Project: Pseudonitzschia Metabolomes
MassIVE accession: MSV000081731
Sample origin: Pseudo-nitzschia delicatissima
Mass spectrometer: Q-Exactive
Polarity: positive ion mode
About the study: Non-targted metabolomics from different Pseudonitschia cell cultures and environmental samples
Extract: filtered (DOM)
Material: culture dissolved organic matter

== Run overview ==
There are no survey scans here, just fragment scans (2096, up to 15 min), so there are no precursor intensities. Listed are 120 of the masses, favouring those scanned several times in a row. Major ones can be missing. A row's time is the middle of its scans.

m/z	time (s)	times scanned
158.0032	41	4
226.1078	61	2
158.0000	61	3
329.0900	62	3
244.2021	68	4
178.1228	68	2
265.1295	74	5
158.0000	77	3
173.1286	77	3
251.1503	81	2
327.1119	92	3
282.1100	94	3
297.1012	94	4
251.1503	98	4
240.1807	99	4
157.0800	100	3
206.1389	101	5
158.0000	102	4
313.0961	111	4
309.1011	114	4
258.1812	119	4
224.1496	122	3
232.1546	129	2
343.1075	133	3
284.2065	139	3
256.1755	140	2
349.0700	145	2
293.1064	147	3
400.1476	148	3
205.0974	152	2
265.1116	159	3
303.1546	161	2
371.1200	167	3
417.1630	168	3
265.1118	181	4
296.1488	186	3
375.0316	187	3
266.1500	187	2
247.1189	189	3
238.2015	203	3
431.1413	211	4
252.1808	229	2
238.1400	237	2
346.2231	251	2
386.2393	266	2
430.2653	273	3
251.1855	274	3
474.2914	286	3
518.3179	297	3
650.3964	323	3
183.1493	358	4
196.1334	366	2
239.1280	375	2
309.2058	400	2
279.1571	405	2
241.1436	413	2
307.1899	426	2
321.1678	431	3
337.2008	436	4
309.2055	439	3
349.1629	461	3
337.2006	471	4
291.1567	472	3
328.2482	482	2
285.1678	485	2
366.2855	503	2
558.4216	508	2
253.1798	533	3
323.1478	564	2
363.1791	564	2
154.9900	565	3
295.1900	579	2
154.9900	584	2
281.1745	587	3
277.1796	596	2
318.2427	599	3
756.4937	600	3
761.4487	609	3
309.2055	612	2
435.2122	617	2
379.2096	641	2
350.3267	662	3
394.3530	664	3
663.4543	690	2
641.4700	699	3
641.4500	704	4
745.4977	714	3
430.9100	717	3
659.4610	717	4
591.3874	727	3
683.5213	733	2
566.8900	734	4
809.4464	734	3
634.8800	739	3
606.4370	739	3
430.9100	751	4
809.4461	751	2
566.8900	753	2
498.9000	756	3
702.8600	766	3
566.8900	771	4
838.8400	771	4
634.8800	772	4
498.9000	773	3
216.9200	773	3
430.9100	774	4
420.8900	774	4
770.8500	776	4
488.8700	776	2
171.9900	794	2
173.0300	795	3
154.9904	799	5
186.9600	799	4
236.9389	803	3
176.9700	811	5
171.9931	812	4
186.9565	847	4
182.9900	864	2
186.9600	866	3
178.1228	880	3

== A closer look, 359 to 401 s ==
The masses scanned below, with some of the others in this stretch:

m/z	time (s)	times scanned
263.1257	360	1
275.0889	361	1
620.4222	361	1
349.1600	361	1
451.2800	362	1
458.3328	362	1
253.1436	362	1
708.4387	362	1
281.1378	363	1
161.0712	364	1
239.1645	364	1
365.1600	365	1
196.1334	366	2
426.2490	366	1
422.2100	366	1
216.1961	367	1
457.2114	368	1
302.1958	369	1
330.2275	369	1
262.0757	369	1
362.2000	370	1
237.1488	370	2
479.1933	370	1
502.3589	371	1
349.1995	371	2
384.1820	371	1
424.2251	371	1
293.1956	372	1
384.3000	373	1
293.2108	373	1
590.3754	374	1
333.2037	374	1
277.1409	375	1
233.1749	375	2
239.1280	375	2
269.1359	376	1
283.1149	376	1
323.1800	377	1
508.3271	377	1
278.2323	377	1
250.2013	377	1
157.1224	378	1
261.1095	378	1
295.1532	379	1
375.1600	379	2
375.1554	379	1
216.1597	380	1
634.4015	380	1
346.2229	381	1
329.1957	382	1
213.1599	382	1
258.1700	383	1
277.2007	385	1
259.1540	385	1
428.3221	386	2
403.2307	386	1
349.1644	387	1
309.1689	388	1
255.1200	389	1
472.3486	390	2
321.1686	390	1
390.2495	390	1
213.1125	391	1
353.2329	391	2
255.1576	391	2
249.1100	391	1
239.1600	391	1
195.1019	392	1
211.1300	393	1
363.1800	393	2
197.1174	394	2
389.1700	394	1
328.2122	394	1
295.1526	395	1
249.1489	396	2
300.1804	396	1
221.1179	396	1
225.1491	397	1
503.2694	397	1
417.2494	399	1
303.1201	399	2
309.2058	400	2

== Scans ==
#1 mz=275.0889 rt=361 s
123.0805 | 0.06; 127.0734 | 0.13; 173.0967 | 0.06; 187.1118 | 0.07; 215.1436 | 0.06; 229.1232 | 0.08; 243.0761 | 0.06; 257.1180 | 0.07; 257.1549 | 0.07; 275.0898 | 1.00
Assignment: Tentative composition C13H16NaO5+. Confidence 0.84.
Fragment ions: m/z 275.0898 precursor | m/z 173.0967 C12H13O+ (loss of CH3NaO4) | m/z 127.0734 C5H12NaO2+ (loss of C8H4O3) | m/z 123.0805 C8H11O+ (loss of C5H5NaO4)

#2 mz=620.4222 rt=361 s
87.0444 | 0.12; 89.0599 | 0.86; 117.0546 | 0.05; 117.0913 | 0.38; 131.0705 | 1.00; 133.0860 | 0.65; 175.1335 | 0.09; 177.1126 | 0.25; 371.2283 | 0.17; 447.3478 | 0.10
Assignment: C28H62NO13+; most likely C28H58O13 as [M+NH4]+. No structure assigned. Confidence 0.99. Class: Organooxygen compounds.
Fragment ions: m/z 371.2283 C16H35O9+ | m/z 177.1126 C8H17O4+ | m/z 175.1335 C9H19O3+ | m/z 133.0860 C6H13O3+ | m/z 131.0705 C6H11O3+ | m/z 117.0913 C6H13O2+ | m/z 117.0546 C5H9O3+ | m/z 89.0599 C4H9O2+ | m/z 87.0444 C4H7O2+
Ranked candidates for C28H58O13 [M+NH4]+: 0.10 CC(CO)OCC(C)OCC(C)OCC(C)OCCOCCOCCOCCOCCOCCOCCOCCO (in silico) | 0.90 not listed

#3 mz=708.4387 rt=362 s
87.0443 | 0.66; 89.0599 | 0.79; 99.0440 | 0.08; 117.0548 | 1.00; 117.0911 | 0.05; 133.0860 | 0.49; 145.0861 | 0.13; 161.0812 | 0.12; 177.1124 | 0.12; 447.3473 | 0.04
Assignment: C31H66NO16+; most likely C31H62O16 as [M+NH4]+. No structure assigned. Confidence 0.76.
Fragment ions: m/z 177.1124 C8H17O4+ | m/z 161.0812 C7H13O4+ | m/z 145.0861 C7H13O3+ | m/z 133.0860 C6H13O3+ | m/z 117.0911 C6H13O2+ | m/z 117.0548 C5H9O3+ | m/z 99.0440 C5H7O2+ | m/z 89.0599 C4H9O2+ | m/z 87.0443 C4H7O2+
Ranked candidates for C31H62O16 [M+NH4]+: 0.07 CCOCCOCCOCCOCCOCCOCCOCCOCCOCCOCCOCCOCCOCCOCC(=O)OC (in silico) | 0.06 CCOC(=O)CCOCCOCCOCCOCCOCCOCCOCCOCCOCCOCCOCCOCCOCCO (in silico) | 0.03 OCCOCCOCCOCCOCCOCCOCCOCCOCCOCCOCCOCCOCCOCCOCC1CO1 | 0.84 not listed

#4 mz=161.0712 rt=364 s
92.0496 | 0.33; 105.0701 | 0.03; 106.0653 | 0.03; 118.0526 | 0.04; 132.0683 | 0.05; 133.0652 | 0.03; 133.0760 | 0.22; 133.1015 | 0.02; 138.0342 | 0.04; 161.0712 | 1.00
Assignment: C9H9N2O+; most likely C9H8N2O as [M+H]+. No structure assigned. Confidence 0.95.
Fragment ions: m/z 161.0712 precursor | m/z 133.0760 C8H9N2+ (loss of CO) | m/z 132.0683 C8H8N2+• | m/z 118.0526 C7H6N2+• | m/z 106.0653 C7H8N+ (loss of C2HNO) | m/z 105.0701 C8H9+ (loss of CN2O) | m/z 92.0496 C6H6N+ (loss of C3H3NO)

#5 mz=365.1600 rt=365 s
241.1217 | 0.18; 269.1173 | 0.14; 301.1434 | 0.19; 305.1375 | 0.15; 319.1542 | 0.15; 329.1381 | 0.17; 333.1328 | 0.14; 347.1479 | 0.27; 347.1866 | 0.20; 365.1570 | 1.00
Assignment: Mass differences fit CH4O to 333.1328, 2 H2O to 329.1381, CH2O2 to 319.1542, CH2O2 + H2O to 301.1434. Formula: undetermined. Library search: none.

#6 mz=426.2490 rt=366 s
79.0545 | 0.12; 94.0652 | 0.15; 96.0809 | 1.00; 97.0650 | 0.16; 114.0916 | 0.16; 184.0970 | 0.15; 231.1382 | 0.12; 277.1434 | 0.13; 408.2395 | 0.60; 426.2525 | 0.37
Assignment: Ion formula C22H36NO7+; adduct and structure open. Confidence 0.93.
Fragment ions: m/z 426.2525 precursor | m/z 408.2395 C22H34NO6+ (loss of H2O) | m/z 277.1434 C16H21O4+ (loss of C6H15NO3) | m/z 231.1382 C15H19O2+ (loss of C7H17NO5) | m/z 184.0970 C9H14NO3+ | m/z 114.0916 C6H12NO+ | m/z 97.0650 C6H9O+ | m/z 96.0809 C6H10N+ | m/z 94.0652 C6H8N+ | m/z 79.0545 C6H7+

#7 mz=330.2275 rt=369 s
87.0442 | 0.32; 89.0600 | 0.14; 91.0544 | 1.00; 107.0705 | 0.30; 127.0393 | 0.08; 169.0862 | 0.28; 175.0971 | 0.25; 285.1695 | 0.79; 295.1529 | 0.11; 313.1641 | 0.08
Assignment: Ion formula C17H32NO5+; adduct and structure open. Confidence 0.96.
Fragment ions: m/z 285.1695 C15H25O5+ (loss of C2H7N) | m/z 175.0971 C8H15O4+ (loss of C9H17NO) | m/z 169.0862 C9H13O3+ (loss of C8H19NO2) | m/z 127.0393 C6H7O3+ | m/z 107.0705 C4H11O3+ | m/z 91.0544 C7H7+ | m/z 87.0442 C4H7O2+

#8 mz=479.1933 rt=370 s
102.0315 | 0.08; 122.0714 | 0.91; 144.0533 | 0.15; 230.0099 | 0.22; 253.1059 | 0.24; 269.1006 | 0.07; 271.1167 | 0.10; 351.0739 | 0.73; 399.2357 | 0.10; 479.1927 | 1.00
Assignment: Mass differences fit SO3 to 399.2357. Fragments with one fitting formula: 122.0714 C6H8N3+. Formula: undetermined. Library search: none.

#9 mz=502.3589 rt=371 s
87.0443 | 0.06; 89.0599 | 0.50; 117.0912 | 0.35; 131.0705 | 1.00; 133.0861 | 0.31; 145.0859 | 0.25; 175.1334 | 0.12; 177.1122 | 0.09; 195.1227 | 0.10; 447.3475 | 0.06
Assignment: C23H52NO10+; most likely C23H48O10 as [M+NH4]+. No structure assigned. Confidence 0.90. Class: Organooxygen compounds. A better scan would help confirm this.
Fragment ions: m/z 195.1227 C8H19O5+ | m/z 177.1122 C8H17O4+ | m/z 175.1334 C9H19O3+ | m/z 145.0859 C7H13O3+ | m/z 133.0861 C6H13O3+ | m/z 131.0705 C6H11O3+ | m/z 117.0912 C6H13O2+ | m/z 89.0599 C4H9O2+ | m/z 87.0443 C4H7O2+
Ranked candidates for C23H48O10 [M+NH4]+: 0.18 CCCCOCCOCCOCCOCCOCCOCCOCCOCCOCCOC | 0.82 not listed

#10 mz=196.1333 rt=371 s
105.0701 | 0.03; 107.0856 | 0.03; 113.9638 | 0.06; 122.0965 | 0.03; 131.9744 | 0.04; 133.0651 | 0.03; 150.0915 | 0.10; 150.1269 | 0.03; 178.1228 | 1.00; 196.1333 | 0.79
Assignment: Ion formula C11H18NO2+; adduct and structure open. Confidence 1.00.
Fragment ions: m/z 196.1333 precursor | m/z 178.1228 C11H16NO+ (loss of H2O) | m/z 150.0915 C9H12NO+ (loss of C2H6O)

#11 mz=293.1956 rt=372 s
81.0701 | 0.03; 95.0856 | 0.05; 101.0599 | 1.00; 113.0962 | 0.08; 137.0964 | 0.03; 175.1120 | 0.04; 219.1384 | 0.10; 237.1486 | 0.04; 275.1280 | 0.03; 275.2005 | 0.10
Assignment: Tentative composition C14H29O6+. Confidence 0.61.
Fragment ions: m/z 113.0962 C7H13O+ (loss of C7H16O5) | m/z 101.0599 C5H9O2+ (loss of C9H20O4) | m/z 95.0856 C7H11+
Ranked candidates for C14H28O6 [M+H]+: 0.12 C=C(COCC(C)(CO)CO)COCC(C)(CO)CO | 0.88 not listed

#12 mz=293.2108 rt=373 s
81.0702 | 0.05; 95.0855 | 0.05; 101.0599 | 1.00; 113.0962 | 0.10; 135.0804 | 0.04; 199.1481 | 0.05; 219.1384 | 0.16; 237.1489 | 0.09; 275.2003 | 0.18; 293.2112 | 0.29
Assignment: Ion formula C18H29O3+; adduct and structure open. Confidence 0.96.
Fragment ions: m/z 293.2112 precursor | m/z 275.2003 C18H27O2+ (loss of H2O) | m/z 237.1489 C14H21O3+ (loss of C4H8) | m/z 219.1384 C14H19O2+ (loss of C4H10O) | m/z 199.1481 C15H19+ | m/z 135.0804 C9H11O+ (loss of C9H18O2) | m/z 113.0962 C7H13O+ (loss of C11H16O2) | m/z 101.0599 C5H9O2+ (loss of C13H20O) | m/z 95.0855 C7H11+ (loss of C11H18O3) | m/z 81.0702 C6H9+

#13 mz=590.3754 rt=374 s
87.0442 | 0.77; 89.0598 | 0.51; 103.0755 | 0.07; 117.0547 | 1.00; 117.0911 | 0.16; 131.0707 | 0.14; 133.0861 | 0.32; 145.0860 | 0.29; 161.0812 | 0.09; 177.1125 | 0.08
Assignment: C26H56NO13+; most likely C26H52O13 as [M+NH4]+. No structure assigned. Confidence 0.99. Class: Carboxylic acids and derivatives.
Fragment ions: m/z 177.1125 C8H17O4+ | m/z 161.0812 C7H13O4+ | m/z 145.0860 C7H13O3+ | m/z 133.0861 C6H13O3+ | m/z 131.0707 C6H11O3+ | m/z 117.0911 C6H13O2+ | m/z 117.0547 C5H9O3+ | m/z 103.0755 C5H11O2+ | m/z 89.0598 C4H9O2+ | m/z 87.0442 C4H7O2+
Ranked candidates for C26H52O13 [M+NH4]+: 0.08 COC(=O)COCCOCCOCCOCCOCCOCCOCCOCCOCCOCCOC(C)C | 0.03 CCOCCOCCOCCOCCOCCOCCOCCOCCOCCOCCOCCC(=O)OC | 0.89 not listed

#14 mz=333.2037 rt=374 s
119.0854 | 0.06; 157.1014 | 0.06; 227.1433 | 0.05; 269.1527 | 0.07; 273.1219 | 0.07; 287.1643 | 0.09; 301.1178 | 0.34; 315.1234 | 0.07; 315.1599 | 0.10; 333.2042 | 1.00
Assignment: Tentative composition C18H30NaO4+.

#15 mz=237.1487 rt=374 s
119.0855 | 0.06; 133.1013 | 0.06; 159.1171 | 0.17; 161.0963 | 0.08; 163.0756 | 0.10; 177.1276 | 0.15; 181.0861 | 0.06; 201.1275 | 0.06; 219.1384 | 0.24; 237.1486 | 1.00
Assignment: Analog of parthenolide (C=C1C(=O)OC2C1CCC(C)=CCCC1(C)OC21); mass difference -12.0000, -C. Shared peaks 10, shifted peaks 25. So [M+H]+ of C14H20O3. The link is tentative.
Fragment ions: m/z 237.1486 precursor | m/z 219.1384 C14H19O2+ (loss of H2O) | m/z 201.1275 C14H17O+ (loss of 2 H2O) | m/z 177.1276 C12H17O+ (loss of C2H4O2) | m/z 163.0756 C10H11O2+ (loss of C4H10O) | m/z 161.0963 C11H13O+ (loss of C3H8O2) | m/z 159.1171 C12H15+ (loss of C2H6O3) | m/z 133.1013 C10H13+ (loss of C4H8O3) | m/z 119.0855 C9H11+ (loss of C5H10O3)

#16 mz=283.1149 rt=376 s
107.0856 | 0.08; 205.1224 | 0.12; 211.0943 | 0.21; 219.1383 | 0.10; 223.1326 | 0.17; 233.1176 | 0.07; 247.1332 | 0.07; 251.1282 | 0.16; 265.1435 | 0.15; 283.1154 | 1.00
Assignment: Tentative composition C12H20NaO6+. This ion alone may not settle the call. Confidence 0.68.
Fragment ions: m/z 283.1154 precursor | m/z 211.0943 C9H16NaO4+ (loss of C3H4O2) | m/z 107.0856 C8H11+ (loss of C4H9NaO6)

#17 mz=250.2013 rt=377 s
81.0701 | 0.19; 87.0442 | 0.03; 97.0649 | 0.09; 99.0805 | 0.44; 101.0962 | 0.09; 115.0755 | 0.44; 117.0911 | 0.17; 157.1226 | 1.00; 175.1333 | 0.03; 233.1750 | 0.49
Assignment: C12H28NO4+; most likely C12H24O4 as [M+NH4]+. No structure assigned. Confidence 0.97.
Fragment ions: m/z 233.1750 C12H25O4+ (loss of NH3) | m/z 157.1226 C9H17O2+ | m/z 117.0911 C6H13O2+ (loss of C6H15NO2) | m/z 115.0755 C6H11O2+ | m/z 101.0962 C6H13O+ (loss of C6H15NO3) | m/z 99.0805 C6H11O+ | m/z 97.0649 C6H9O+ | m/z 81.0701 C6H9+

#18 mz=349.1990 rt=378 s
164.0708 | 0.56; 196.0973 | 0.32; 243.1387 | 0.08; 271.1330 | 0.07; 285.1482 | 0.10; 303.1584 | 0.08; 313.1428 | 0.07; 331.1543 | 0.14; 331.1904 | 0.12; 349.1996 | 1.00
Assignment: C20H29O5+; most likely C20H28O5 as [M+H]+. No structure assigned.

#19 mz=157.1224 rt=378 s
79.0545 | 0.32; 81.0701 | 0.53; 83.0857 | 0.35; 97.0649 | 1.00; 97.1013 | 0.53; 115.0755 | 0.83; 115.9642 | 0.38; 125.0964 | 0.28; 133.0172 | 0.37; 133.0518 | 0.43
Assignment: C9H17O2+; most likely C9H16O2 as [M+H]+. No structure assigned. Confidence 0.97.
Fragment ions: m/z 125.0964 C8H13O+ (loss of CH4O) | m/z 115.0755 C6H11O2+ (loss of C3H6) | m/z 97.1013 C7H13+ (loss of C2H4O2) | m/z 97.0649 C6H9O+ (loss of C3H8O) | m/z 83.0857 C6H11+ (loss of C3H6O2) | m/z 81.0701 C6H9+ (loss of C3H8O2) | m/z 79.0545 C6H7+

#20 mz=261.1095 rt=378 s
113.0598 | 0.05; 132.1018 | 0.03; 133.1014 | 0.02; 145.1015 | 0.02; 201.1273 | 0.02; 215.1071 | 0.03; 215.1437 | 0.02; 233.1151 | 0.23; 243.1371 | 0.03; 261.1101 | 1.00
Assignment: Ion formula C13H18NaO4+; adduct and structure open. A better scan would help confirm this. Confidence 0.91.
Fragment ions: m/z 261.1101 precursor | m/z 233.1151 C12H18NaO3+ (loss of CO) | m/z 145.1015 C11H13+ (loss of C2H5NaO4) | m/z 133.1014 C10H13+ (loss of C3H5NaO4) | m/z 113.0598 C6H9O2+ (loss of C7H9NaO2)

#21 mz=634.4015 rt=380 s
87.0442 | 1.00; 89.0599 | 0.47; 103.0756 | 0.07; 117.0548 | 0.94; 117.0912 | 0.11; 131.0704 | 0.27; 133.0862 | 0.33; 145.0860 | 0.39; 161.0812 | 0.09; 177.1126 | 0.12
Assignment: C28H60NO14+; most likely C28H56O14 as [M+NH4]+. No structure assigned. Confidence 0.86.
Fragment ions: m/z 177.1126 C8H17O4+ | m/z 161.0812 C7H13O4+ | m/z 145.0860 C7H13O3+ | m/z 133.0862 C6H13O3+ | m/z 131.0704 C6H11O3+ | m/z 117.0912 C6H13O2+ | m/z 117.0548 C5H9O3+ | m/z 103.0756 C5H11O2+ | m/z 89.0599 C4H9O2+ | m/z 87.0442 C4H7O2+
Ranked candidates: 0.10 CC(C)(C)OC(=O)COCCOCCOCCOCCOCCOCCOCCOCCOCCOCCOCCO as [M+NH4]+ | 0.05 NCCOCCOCCOCCOCCOCCOCCOCCOCCOCCOCCOCCOCCOCCO as [M+H]+ | 0.05 C=COCCOCCOCCOCCOCCOCCOCCOCCOCCOCCOCCOCCOCCO as [M+NH4]+ (in silico) | 0.80 not listed

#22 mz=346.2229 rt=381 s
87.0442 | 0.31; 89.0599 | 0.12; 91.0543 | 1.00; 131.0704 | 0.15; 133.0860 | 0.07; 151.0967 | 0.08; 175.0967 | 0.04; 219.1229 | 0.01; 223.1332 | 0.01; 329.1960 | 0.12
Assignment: [M+NH4]+ of C17H28O6; best candidate, uncertain: OCCOCCOCCOCCOCCOCc1ccccc1. Confidence 0.68.
Fragment ions: m/z 329.1960 C17H29O6+ (loss of NH3) | m/z 151.0967 C6H15O4+ (loss of C11H17NO2) | m/z 133.0860 C6H13O3+ | m/z 131.0704 C6H11O3+ | m/z 91.0543 C7H7+ | m/z 89.0599 C4H9O2+ | m/z 87.0442 C4H7O2+
Ranked candidates for C17H28O6 [M+NH4]+: 0.68 OCCOCCOCCOCCOCCOCc1ccccc1 | 0.32 not listed

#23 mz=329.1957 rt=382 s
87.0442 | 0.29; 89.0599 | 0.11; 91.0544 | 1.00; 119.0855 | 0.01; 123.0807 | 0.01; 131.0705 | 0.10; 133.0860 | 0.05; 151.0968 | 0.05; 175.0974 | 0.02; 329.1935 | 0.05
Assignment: Elutes with scan 22, and the two masses fit one molecule, C17H28O6, as [M+NH4]+ there and [M+H]+ here. So this ion is probably C17H29O6+.
Fragment ions: m/z 329.1935 precursor | m/z 151.0968 C6H15O4+ (loss of C11H14O2) | m/z 133.0860 C6H13O3+ (loss of C11H16O3) | m/z 131.0705 C6H11O3+ (loss of C11H18O3) | m/z 91.0544 C7H7+ | m/z 89.0599 C4H9O2+ | m/z 87.0442 C4H7O2+

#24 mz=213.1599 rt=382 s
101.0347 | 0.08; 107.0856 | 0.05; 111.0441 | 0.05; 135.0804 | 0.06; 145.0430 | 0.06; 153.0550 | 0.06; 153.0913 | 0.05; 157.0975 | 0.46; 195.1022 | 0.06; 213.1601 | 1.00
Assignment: Tentative composition C11H21N2O2+. Confidence 0.60.
Fragment ions: m/z 213.1601 precursor | m/z 157.0975 C7H13N2O2+ (loss of C4H8) | m/z 153.0913 C9H13O2+ (loss of C2H8N2) | m/z 135.0804 C9H11O+ | m/z 111.0441 C6H7O2+ (loss of C5H14N2) | m/z 107.0856 C8H11+ (loss of C3H10N2O2) | m/z 101.0347 C3H5N2O2+ (loss of C8H16)

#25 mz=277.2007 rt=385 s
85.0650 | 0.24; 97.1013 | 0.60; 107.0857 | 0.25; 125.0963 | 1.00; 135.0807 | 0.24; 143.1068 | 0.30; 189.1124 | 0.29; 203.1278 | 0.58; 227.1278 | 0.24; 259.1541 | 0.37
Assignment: Tentative composition C14H29O5+. Confidence 0.60.
Fragment ions: m/z 203.1278 C10H19O4+ (loss of C4H10O) | m/z 189.1124 C9H17O4+ (loss of C5H12O) | m/z 143.1068 C8H15O2+ (loss of C6H14O3) | m/z 135.0807 C9H11O+ | m/z 125.0963 C8H13O+ | m/z 107.0857 C8H11+ | m/z 97.1013 C7H13+ (loss of C7H16O5) | m/z 85.0650 C5H9O+ (loss of C9H20O4)

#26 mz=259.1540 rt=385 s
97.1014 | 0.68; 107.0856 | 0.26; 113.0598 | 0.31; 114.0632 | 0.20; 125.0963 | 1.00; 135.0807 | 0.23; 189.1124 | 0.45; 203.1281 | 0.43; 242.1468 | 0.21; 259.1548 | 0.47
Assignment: Ion formula C13H23O5+; adduct and structure open. Confidence 1.00.
Fragment ions: m/z 259.1548 precursor | m/z 203.1281 C10H19O4+ (loss of C3H4O) | m/z 189.1124 C9H17O4+ (loss of C4H6O) | m/z 135.0807 C9H11O+ | m/z 125.0963 C8H13O+ (loss of C5H10O4) | m/z 113.0598 C6H9O2+ (loss of C7H14O3) | m/z 107.0856 C8H11+ (loss of C5H12O5) | m/z 97.1014 C7H13+ (loss of C6H10O5)

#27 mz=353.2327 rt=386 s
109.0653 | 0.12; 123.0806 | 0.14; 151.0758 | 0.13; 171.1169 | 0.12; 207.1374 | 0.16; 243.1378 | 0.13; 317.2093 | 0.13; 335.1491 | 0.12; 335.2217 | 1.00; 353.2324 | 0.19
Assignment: Ion formula C20H33O5+; adduct and structure open. Confidence 1.00.
Fragment ions: m/z 353.2324 precursor | m/z 335.2217 C20H31O4+ (loss of H2O) | m/z 207.1374 C13H19O2+ (loss of C7H14O3) | m/z 171.1169 C13H15+ | m/z 151.0758 C9H11O2+ | m/z 123.0806 C8H11O+ | m/z 109.0653 C7H9O+

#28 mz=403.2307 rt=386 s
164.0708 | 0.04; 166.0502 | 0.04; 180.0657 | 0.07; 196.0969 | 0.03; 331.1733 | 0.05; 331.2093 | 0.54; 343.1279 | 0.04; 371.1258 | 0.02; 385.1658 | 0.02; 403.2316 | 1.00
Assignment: C18H36NaO8+; most likely C18H36O8 as [M+Na]+. No structure assigned. Confidence 0.91. Class: Carboxylic acids and derivatives. A better scan would help confirm this.
Fragment ions: m/z 403.2316 precursor | m/z 331.2093 C15H32NaO6+ (loss of C3H4O2) | m/z 331.1733 C14H28NaO7+ (loss of C4H8O)
Ranked candidates for C18H36O8 [M+Na]+: 0.24 CCC(C)COCCOCCOCCOCCOCCOCCC(=O)O | 0.19 CCCCCOCCOCCOCCOCCOCCOCCC(=O)O | 0.05 CC(O)COC(C)COC(C)COC(C)COC(C)COCCC(=O)O | 0.52 not listed

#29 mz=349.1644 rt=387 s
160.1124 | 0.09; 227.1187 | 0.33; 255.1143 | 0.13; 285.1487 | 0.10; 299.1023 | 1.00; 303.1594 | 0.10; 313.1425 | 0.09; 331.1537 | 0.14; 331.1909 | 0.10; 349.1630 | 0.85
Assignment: Ion formula C19H25O6+; adduct and structure open.

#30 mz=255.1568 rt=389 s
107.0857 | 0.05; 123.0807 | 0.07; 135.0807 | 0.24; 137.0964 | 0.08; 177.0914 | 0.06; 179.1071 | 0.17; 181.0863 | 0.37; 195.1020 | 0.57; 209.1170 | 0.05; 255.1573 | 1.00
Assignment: Tentative composition C12H24NaO4+. This ion alone may not settle the call.

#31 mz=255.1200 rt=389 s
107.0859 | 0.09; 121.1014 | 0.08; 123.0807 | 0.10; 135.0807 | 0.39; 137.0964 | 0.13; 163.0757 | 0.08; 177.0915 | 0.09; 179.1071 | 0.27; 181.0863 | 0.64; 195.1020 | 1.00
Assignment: Tentative formulas, best first: C11H20NaO5+ 0.11. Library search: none.

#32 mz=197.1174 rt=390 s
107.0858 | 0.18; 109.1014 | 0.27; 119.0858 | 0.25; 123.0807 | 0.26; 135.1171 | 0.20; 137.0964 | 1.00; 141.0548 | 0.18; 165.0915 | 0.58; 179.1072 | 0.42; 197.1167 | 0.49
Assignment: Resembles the [M+H]+ spectrum of Methyl jasmonate (CCC=CCC1C(=O)CCC1CC(=O)OC, m/z 225.1485); the precursor differs by -C2H4. (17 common, 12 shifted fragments) That gives C11H16O3 ([M+H]+). The formula is firmer than the structure.
Fragment ions: m/z 197.1167 precursor | m/z 179.1072 C11H15O2+ (loss of H2O) | m/z 165.0915 C10H13O2+ (loss of CH4O) | m/z 141.0548 C7H9O3+ (loss of C4H8) | m/z 137.0964 C9H13O+ (loss of C2H4O2) | m/z 123.0807 C8H11O+ (loss of C3H6O2) | m/z 119.0858 C9H11+ (loss of C2H6O3) | m/z 109.1014 C8H13+ (loss of C3H4O3) | m/z 107.0858 C8H11+ (loss of C3H6O3)

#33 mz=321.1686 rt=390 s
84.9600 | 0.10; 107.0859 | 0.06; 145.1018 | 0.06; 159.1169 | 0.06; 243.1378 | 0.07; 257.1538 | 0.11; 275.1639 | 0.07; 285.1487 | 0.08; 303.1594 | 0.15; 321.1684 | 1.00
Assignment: C18H25O5+; most likely C18H24O5 as [M+H]+. No structure assigned. A better scan would help confirm this. Confidence 0.84.
Fragment ions: m/z 321.1684 precursor | m/z 303.1594 C18H23O4+ (loss of H2O) | m/z 285.1487 C18H21O3+ (loss of 2 H2O) | m/z 275.1639 C17H23O3+ (loss of CH2O2) | m/z 257.1538 C17H21O2+ (loss of CH2O2 + H2O) | m/z 243.1378 C16H19O2+ (loss of C2H6O3) | m/z 159.1169 C12H15+ (loss of C6H10O5) | m/z 145.1018 C11H13+ (loss of C7H12O5) | m/z 107.0859 C8H11+

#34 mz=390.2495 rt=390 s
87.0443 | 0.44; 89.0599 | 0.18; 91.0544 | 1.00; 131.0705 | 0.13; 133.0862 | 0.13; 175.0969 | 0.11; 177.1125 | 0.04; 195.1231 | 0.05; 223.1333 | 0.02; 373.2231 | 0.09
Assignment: Likely OCCOCCOCCOCCOCCOCCOCc1ccccc1 (C19H32O7, [M+NH4]+). Confidence 0.74. Class: Benzene and substituted derivatives.
Fragment ions: m/z 373.2231 C19H33O7+ (loss of NH3) | m/z 195.1231 C8H19O5+ (piece *OCCOCCOCCOCCO) | m/z 175.0969 C8H15O4+ | m/z 133.0862 C6H13O3+ (piece *CCOCCOCCO) | m/z 131.0705 C6H11O3+ | m/z 91.0544 C7H7+ benzyl/tropylium | m/z 89.0599 C4H9O2+ (piece *CCOCCO) | m/z 87.0443 C4H7O2+
Ranked candidates for C19H32O7 [M+NH4]+: 0.74 OCCOCCOCCOCCOCCOCCOCc1ccccc1 | 0.26 not listed

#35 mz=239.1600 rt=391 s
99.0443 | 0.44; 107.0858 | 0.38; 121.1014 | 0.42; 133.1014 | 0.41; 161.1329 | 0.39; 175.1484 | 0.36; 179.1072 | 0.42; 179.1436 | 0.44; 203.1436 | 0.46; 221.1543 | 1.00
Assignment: Fragments with one fitting formula: 161.1329 C12H17+. Formula: undetermined. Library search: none.

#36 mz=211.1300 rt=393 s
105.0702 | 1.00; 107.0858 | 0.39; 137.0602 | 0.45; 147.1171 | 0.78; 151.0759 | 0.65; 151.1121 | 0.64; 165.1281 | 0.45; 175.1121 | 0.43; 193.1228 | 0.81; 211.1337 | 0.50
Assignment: Fragments with one fitting formula: 137.0602 C8H9O2+. Formula: undetermined. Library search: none.

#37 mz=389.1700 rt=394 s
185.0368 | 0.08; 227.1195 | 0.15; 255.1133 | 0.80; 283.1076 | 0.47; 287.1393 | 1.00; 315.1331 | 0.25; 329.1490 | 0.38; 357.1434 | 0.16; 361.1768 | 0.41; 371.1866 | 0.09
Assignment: C20H25N2O6+; most likely C20H24N2O6 as [M+H]+. No structure assigned. Confidence 0.90.
Fragment ions: m/z 361.1768 C19H25N2O5+ (loss of CO) | m/z 329.1490 C18H21N2O4+ (loss of C2H4O2) | m/z 315.1331 C17H19N2O4+ (loss of C3H6O2) | m/z 287.1393 C16H19N2O3+ (loss of C4H6O3) | m/z 283.1076 C16H15N2O3+ (loss of C4H10O3) | m/z 255.1133 C15H15N2O2+ (loss of C5H10O4)

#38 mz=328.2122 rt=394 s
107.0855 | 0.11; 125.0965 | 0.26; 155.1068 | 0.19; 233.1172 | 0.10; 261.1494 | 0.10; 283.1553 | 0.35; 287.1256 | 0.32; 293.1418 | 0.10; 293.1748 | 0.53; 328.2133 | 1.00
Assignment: Tentative composition C17H30NO5+. Confidence 0.88.
Fragment ions: m/z 328.2133 precursor | m/z 293.1748 C17H25O4+ (loss of H2O + NH3) | m/z 283.1553 C15H23O5+ (loss of C2H7N) | m/z 261.1494 C16H21O3+ | m/z 233.1172 C14H17O3+ | m/z 155.1068 C9H15O2+ (loss of C8H15NO3) | m/z 125.0965 C8H13O+ | m/z 107.0855 C8H11+

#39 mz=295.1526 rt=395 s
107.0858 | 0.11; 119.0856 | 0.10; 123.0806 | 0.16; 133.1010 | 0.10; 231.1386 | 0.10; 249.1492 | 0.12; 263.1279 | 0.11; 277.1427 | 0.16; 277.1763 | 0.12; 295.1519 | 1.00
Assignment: Tentative composition C14H24NaO5+. A better scan would help confirm this. Confidence 0.83.
Fragment ions: m/z 295.1519 precursor | m/z 133.1010 C10H13+ | m/z 123.0806 C8H11O+ (loss of C6H13NaO4) | m/z 119.0856 C9H11+ | m/z 107.0858 C8H11+ (loss of C6H13NaO5)

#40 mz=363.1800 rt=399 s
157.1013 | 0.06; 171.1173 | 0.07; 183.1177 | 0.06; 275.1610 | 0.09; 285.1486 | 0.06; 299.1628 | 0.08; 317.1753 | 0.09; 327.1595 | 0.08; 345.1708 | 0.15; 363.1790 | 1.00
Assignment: C20H27O6+; most likely C20H26O6 as [M+H]+. No structure assigned. Confidence 0.84.
Fragment ions: m/z 363.1790 precursor | m/z 345.1708 C20H25O5+ (loss of H2O) | m/z 327.1595 C20H23O4+ (loss of 2 H2O) | m/z 317.1753 C19H25O4+ (loss of CH2O2) | m/z 285.1486 C18H21O3+ (loss of C2H6O3) | m/z 183.1177 C14H15+ (loss of C6H12O6) | m/z 171.1173 C13H15+ (loss of C7H12O6) | m/z 157.1013 C12H13+

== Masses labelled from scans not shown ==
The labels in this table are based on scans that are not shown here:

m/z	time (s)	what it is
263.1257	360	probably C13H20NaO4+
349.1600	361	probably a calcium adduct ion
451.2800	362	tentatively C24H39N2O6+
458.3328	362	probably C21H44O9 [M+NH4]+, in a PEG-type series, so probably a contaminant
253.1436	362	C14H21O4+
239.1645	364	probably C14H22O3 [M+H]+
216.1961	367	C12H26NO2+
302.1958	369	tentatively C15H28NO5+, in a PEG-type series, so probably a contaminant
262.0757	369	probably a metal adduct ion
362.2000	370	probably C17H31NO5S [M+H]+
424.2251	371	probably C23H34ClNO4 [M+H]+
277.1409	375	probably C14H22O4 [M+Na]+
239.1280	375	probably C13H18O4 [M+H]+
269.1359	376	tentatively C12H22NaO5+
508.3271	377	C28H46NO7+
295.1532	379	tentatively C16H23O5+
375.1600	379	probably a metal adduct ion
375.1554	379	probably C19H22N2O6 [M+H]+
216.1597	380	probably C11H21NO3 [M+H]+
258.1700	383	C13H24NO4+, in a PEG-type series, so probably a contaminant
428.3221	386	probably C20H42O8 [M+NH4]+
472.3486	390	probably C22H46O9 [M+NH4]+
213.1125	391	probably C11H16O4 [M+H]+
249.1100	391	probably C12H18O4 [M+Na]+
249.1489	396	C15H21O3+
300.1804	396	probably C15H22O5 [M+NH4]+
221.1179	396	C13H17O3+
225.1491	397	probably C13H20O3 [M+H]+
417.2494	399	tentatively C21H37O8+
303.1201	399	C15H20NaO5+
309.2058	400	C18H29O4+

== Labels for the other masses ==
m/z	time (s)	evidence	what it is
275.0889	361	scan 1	tentatively C13H16NaO5+
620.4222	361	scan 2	probably C28H58O13 [M+NH4]+, in a PEG-type series, so probably a contaminant
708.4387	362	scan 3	probably C31H62O16 [M+NH4]+, in a PEG-type series, so probably a contaminant
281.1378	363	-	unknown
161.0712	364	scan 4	probably C9H8N2O [M+H]+
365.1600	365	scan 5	unknown
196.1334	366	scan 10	C11H18NO2+
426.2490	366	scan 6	C22H36NO7+
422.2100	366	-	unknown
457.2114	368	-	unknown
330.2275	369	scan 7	C17H32NO5+
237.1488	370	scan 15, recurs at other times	probably C14H20O3 [M+H]+ (perhaps background, or a peak's tail)
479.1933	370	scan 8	unknown
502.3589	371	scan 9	probably C23H48O10 [M+NH4]+, in a PEG-type series, so probably a contaminant
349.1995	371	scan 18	probably C20H28O5 [M+H]+
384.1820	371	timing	probably [M+Na]+ of the molecule that gives 362.2000 (C17H31NO5S)
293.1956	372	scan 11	tentatively C14H29O6+
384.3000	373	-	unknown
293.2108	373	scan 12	C18H29O3+
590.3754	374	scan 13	probably C26H52O13 [M+NH4]+
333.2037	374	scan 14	tentatively C18H30NaO4+
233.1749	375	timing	probably [M+H]+ of the molecule that gives 250.2013 (C12H24O4)
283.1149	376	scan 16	tentatively C12H20NaO6+
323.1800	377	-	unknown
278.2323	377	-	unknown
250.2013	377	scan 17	probably C12H24O4 [M+NH4]+
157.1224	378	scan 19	probably C9H16O2 [M+H]+
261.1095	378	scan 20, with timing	probably [M+Na]+ of the molecule that gives 239.1280 (C13H18O4)
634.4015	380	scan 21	probably C28H56O14 [M+NH4]+
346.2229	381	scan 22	tentatively OCCOCCOCCOCCOCCOCc1ccccc1, C17H28O6 [M+NH4]+, usually a lab contaminant
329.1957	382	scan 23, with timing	probably [M+H]+ of the molecule that gives 346.2229 (tentatively OCCOCCOCCOCCOCCOCc1ccccc1), usually a lab contaminant
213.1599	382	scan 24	tentatively C11H21N2O2+
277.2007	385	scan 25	tentatively C14H29O5+
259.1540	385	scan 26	C13H23O5+
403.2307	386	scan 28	probably C18H36O8 [M+Na]+
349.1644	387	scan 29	probably C19H25O6+
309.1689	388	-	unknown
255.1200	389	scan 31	unknown
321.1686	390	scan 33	probably C18H24O5 [M+H]+
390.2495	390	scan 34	likely OCCOCCOCCOCCOCCOCCOCc1ccccc1, C19H32O7 [M+NH4]+, usually a lab contaminant
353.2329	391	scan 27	C20H33O5+
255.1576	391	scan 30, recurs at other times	tentatively C12H24NaO4+ (perhaps background, or a peak's tail)
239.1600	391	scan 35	unknown
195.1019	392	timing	probably [M+H-H2O]+ of the molecule that gives 213.1125 (C11H16O4)
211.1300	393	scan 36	unknown
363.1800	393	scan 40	probably C20H26O6 [M+H]+
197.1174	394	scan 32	probably C11H16O3 [M+H]+
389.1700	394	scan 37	probably C20H24N2O6 [M+H]+
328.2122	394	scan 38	tentatively C17H30NO5+
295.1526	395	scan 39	tentatively C14H24NaO5+
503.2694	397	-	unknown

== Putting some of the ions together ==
- At 370 s, 2 masses probably come from one molecule, C17H31NO5S: 362.2000 [M+H]+ and 384.1820 [M+Na]+.
- At 375 s, 2 masses probably come from one molecule, C13H18O4: 239.1280 [M+H]+ and 261.1095 [M+Na]+.
- At 377 s, 2 masses probably come from one molecule, C12H24O4: 250.2013 [M+NH4]+ and 233.1749 [M+H]+.
- At 381 s, 2 masses probably come from one molecule, tentatively OCCOCCOCCOCCOCCOCc1ccccc1 (C17H28O6), usually a lab contaminant: 346.2229 [M+NH4]+ and 329.1957 [M+H]+.
- At 391 s, 2 masses probably come from one molecule, C11H16O4: 213.1125 [M+H]+ and 195.1019 [M+H-H2O]+.